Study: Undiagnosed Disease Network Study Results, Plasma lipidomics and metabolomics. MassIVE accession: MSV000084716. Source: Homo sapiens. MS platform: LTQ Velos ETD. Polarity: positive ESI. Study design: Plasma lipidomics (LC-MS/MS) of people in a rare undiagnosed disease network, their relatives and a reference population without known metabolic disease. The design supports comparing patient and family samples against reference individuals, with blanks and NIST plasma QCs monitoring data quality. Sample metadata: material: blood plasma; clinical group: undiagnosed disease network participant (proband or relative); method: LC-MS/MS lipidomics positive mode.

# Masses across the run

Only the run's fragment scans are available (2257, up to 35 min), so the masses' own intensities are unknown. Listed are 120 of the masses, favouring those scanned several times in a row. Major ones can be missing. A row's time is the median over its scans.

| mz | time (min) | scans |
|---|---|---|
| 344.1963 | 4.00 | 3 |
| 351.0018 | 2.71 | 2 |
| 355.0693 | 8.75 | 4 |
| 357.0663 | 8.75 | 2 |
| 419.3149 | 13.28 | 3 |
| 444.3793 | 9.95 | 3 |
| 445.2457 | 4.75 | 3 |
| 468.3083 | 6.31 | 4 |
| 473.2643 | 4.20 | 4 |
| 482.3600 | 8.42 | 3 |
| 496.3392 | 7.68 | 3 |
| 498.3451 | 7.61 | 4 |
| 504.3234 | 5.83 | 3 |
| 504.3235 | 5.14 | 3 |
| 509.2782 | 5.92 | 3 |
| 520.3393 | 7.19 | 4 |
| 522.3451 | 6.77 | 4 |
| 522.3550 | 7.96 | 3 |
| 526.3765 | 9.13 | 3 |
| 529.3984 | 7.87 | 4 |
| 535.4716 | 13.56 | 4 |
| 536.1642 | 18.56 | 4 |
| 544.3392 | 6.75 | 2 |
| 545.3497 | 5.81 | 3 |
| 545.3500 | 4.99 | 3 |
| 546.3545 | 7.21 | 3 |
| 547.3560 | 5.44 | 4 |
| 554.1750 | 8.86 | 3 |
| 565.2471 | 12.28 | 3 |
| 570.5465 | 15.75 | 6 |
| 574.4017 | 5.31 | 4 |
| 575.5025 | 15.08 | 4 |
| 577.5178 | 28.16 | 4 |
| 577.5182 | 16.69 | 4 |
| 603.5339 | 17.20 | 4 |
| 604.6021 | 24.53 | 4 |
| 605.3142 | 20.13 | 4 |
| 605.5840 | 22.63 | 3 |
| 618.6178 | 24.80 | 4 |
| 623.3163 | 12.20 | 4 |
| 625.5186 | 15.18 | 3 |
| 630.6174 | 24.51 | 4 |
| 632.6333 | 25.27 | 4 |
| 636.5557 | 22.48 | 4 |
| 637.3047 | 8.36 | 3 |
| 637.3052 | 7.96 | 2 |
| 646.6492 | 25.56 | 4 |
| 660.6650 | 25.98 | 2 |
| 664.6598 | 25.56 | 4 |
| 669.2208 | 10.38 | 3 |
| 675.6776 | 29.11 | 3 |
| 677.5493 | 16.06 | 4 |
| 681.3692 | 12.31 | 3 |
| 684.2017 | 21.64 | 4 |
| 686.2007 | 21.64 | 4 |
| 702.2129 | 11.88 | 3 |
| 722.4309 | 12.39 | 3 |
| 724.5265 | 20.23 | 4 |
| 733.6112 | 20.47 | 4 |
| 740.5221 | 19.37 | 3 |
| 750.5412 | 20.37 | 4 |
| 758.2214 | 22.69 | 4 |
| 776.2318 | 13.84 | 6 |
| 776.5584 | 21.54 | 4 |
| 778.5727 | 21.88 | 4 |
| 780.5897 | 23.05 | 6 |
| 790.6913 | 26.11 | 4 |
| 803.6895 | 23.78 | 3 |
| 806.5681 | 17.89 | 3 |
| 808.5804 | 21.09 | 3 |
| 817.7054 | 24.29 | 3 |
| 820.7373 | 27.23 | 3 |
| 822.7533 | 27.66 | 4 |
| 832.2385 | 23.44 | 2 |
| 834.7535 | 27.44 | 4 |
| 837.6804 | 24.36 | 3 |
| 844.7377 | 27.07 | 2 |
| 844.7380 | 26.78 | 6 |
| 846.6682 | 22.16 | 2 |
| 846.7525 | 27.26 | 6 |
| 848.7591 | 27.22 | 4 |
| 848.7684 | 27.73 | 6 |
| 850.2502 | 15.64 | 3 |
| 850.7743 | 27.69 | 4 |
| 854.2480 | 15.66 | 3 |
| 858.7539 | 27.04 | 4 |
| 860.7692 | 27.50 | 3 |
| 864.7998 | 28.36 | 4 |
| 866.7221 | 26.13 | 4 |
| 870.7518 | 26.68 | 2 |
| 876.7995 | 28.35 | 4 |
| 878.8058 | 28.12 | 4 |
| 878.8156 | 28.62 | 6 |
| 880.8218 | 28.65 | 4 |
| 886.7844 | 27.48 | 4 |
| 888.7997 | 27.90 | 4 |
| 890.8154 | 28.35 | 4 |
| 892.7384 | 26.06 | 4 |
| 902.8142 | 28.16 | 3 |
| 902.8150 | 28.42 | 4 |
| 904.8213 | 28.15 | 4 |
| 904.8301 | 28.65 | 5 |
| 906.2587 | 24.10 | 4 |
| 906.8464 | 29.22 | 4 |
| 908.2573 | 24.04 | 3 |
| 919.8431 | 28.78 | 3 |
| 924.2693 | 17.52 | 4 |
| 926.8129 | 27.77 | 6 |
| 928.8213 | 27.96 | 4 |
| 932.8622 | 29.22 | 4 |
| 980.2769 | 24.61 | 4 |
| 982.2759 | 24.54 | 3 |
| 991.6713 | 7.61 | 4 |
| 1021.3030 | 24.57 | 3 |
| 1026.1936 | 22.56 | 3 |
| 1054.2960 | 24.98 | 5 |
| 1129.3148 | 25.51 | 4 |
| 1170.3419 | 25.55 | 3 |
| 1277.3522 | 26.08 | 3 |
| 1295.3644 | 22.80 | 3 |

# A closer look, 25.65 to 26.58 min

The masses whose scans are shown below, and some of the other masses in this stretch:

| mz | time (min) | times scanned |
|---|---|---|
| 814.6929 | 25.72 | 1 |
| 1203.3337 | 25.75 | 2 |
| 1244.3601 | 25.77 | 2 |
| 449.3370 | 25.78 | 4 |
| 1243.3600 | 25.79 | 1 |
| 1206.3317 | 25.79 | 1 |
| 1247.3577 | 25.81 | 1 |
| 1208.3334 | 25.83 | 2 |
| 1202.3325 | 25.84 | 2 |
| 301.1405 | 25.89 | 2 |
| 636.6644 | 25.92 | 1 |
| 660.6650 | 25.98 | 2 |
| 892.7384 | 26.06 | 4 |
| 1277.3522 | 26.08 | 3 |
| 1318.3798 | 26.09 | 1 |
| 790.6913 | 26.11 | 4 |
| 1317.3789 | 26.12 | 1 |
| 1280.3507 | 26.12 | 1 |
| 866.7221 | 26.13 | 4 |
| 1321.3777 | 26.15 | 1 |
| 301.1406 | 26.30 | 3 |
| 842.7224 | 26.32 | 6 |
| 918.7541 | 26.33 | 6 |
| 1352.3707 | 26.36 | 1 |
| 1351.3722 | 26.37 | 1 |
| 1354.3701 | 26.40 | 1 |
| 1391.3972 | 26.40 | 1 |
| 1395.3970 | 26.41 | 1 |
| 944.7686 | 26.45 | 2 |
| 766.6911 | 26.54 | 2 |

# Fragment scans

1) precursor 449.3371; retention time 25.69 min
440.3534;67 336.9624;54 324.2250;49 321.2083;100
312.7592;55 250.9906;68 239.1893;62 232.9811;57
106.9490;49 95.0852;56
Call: Tentative composition C26H45N2O4+. This scan alone may not settle the call.

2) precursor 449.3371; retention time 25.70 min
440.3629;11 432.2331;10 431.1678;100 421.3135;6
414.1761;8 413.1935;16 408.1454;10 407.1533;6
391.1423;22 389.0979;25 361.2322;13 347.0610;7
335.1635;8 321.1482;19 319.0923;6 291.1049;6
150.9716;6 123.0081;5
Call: Tentative composition C26H45N2O4+. This scan alone may not settle the call. Some main peaks are unassigned, so the spectrum may be mixed.

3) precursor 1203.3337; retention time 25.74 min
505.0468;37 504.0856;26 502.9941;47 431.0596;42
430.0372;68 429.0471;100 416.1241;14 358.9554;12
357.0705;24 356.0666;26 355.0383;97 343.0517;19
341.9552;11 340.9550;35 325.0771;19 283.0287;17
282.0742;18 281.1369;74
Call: Reads as siloxane background ion. This scan alone may not settle the call.

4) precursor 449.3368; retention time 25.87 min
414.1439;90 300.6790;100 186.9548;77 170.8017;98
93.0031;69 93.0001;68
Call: Tentative composition C26H45N2O4+. This scan alone may not settle the call.

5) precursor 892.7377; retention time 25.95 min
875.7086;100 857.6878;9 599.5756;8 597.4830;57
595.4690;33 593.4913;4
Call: Ion formula C57H98NO6+; adduct and structure open.

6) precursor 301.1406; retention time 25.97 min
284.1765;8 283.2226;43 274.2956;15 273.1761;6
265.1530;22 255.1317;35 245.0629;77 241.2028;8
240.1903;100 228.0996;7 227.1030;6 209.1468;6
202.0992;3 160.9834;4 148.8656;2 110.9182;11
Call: Tentative composition C16H22NaO4+. This scan alone may not settle the call. Some main peaks are unassigned, so the spectrum may be mixed.

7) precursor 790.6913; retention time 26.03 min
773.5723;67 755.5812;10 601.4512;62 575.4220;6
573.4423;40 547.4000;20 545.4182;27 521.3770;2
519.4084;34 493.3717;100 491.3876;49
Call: Tentative composition C49H92NO6+. Some main peaks are unassigned, so the spectrum may be mixed.

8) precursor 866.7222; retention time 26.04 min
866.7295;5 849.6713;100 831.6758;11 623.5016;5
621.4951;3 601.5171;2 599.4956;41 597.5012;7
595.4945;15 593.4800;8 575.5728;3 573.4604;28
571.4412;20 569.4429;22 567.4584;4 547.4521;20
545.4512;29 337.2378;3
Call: Tentative composition C55H96NO6+.

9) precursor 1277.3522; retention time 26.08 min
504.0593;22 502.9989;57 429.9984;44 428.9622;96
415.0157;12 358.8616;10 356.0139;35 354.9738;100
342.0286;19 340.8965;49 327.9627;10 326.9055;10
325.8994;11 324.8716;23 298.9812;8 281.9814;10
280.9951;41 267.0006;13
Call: Reads as siloxane background ion. This scan alone may not settle the call.

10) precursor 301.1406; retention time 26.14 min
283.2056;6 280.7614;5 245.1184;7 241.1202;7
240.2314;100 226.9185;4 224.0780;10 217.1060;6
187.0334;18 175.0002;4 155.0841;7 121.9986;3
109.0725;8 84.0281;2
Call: Tentative composition C16H22NaO4+. This scan alone may not settle the call. Some main peaks are unassigned, so the spectrum may be mixed.

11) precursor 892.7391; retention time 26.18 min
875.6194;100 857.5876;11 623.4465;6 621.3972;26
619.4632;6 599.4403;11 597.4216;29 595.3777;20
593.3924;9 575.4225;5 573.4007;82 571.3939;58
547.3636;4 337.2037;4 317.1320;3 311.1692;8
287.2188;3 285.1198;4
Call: Tentative composition C57H98NO6+. Some main peaks are unassigned, so the spectrum may be mixed.

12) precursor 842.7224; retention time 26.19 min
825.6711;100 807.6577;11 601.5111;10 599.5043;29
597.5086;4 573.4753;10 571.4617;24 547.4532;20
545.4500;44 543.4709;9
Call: Ion formula C53H96NO6+; adduct and structure open. Some main peaks are unassigned, so the spectrum may be mixed.

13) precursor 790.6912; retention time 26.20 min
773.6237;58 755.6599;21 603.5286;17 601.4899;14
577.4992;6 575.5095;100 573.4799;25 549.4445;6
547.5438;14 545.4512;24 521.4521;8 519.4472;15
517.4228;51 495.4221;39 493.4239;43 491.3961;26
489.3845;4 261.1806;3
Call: Ion formula C49H92NO6+; adduct and structure open.

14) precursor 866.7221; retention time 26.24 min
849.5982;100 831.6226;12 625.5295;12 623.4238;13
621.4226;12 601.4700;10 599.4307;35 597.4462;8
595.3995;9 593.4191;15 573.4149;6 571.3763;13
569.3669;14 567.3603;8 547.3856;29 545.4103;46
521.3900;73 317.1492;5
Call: Tentative composition C55H96NO6+.

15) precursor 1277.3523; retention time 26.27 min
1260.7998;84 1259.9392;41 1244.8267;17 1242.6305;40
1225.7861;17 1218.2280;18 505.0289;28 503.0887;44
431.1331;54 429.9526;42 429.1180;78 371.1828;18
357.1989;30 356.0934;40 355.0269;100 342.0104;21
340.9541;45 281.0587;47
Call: Reads as siloxane background ion. This scan alone may not settle the call.

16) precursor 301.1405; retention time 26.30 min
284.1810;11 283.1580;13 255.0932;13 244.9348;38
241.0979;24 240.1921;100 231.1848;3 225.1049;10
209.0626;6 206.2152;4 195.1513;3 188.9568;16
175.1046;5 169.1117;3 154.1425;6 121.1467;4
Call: Tentative composition C16H22NaO4+. This scan alone may not settle the call. Some main peaks are unassigned, so the spectrum may be mixed.

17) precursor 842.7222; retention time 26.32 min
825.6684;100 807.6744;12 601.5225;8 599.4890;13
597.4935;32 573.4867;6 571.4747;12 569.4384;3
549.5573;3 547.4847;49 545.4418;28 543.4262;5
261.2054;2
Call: Ion formula C53H96NO6+; adduct and structure open.

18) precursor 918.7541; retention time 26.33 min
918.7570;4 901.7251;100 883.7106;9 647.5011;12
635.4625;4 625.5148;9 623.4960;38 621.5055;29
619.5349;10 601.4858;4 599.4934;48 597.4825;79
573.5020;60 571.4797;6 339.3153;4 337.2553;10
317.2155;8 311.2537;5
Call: Ion formula C59H100NO6+; adduct and structure open.

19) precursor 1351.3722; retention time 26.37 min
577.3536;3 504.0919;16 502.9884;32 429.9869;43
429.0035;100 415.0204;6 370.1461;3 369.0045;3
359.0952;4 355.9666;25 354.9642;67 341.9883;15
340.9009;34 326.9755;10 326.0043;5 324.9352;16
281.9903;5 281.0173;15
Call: Reads as siloxane background ion. This scan alone may not settle the call.

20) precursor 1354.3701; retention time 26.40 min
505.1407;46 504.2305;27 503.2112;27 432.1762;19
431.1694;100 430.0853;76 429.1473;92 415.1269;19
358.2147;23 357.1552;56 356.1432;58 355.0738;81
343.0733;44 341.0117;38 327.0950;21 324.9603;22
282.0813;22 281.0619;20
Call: Reads as siloxane background ion. This scan alone may not settle the call.

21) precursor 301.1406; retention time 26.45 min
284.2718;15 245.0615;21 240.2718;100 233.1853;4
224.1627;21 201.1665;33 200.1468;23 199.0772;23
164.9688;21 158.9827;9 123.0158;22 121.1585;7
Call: Tentative composition C16H22NaO4+. This scan alone may not settle the call. Some main peaks are unassigned, so the spectrum may be mixed.

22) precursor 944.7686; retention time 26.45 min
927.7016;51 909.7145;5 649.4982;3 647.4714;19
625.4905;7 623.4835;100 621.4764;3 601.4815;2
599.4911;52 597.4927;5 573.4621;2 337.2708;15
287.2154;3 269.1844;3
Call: Ion formula C61H102NO6+; adduct and structure open. This scan alone may not settle the call. Some main peaks are unassigned, so the spectrum may be mixed.

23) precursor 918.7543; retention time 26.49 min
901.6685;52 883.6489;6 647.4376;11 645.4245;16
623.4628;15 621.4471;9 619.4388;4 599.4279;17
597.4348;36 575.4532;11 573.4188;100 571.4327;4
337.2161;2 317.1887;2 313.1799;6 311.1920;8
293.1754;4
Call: Tentative composition C59H100NO6+.

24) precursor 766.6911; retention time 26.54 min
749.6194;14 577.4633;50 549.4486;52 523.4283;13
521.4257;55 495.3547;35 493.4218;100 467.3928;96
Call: Tentative composition C47H92NO6+.

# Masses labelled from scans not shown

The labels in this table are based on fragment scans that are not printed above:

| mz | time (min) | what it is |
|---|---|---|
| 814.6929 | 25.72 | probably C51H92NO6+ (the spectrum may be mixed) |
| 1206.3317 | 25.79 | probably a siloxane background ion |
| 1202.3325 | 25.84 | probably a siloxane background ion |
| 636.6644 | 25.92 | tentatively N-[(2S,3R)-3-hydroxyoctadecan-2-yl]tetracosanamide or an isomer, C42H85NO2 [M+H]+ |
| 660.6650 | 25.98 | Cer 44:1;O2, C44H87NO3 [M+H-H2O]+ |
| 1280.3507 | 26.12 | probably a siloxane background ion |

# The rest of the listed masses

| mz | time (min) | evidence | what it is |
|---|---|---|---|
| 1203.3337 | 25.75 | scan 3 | probably a siloxane background ion |
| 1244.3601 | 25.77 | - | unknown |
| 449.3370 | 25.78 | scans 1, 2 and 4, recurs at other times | tentatively C26H45N2O4+ (perhaps background, or a peak's tail) |
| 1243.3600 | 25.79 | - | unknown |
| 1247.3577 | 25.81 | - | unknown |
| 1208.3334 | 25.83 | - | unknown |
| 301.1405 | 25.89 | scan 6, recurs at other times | tentatively C16H22NaO4+ (the spectrum may be mixed) (perhaps background, or a peak's tail) |
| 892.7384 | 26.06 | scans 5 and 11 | probably C57H98NO6+ |
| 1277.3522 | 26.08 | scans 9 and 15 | probably a siloxane background ion |
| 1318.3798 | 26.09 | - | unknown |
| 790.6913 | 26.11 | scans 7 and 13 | tentatively C49H92NO6+ (the spectrum may be mixed) |
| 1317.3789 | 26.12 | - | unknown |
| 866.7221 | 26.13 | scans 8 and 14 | tentatively C55H96NO6+ |
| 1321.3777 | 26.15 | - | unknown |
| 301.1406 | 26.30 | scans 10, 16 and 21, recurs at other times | tentatively C16H22NaO4+ (the spectrum may be mixed) (perhaps background, or a peak's tail) |
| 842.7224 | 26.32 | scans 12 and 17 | probably C53H96NO6+ (the spectrum may be mixed) |
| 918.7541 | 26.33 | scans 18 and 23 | probably C59H100NO6+ |
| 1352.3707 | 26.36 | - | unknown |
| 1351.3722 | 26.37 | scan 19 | probably a siloxane background ion |
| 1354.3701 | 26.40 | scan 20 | probably a siloxane background ion |
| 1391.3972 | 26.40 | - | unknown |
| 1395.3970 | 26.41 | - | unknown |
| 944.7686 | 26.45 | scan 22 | probably C61H102NO6+ (the spectrum may be mixed) |
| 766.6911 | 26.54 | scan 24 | tentatively C47H92NO6+ |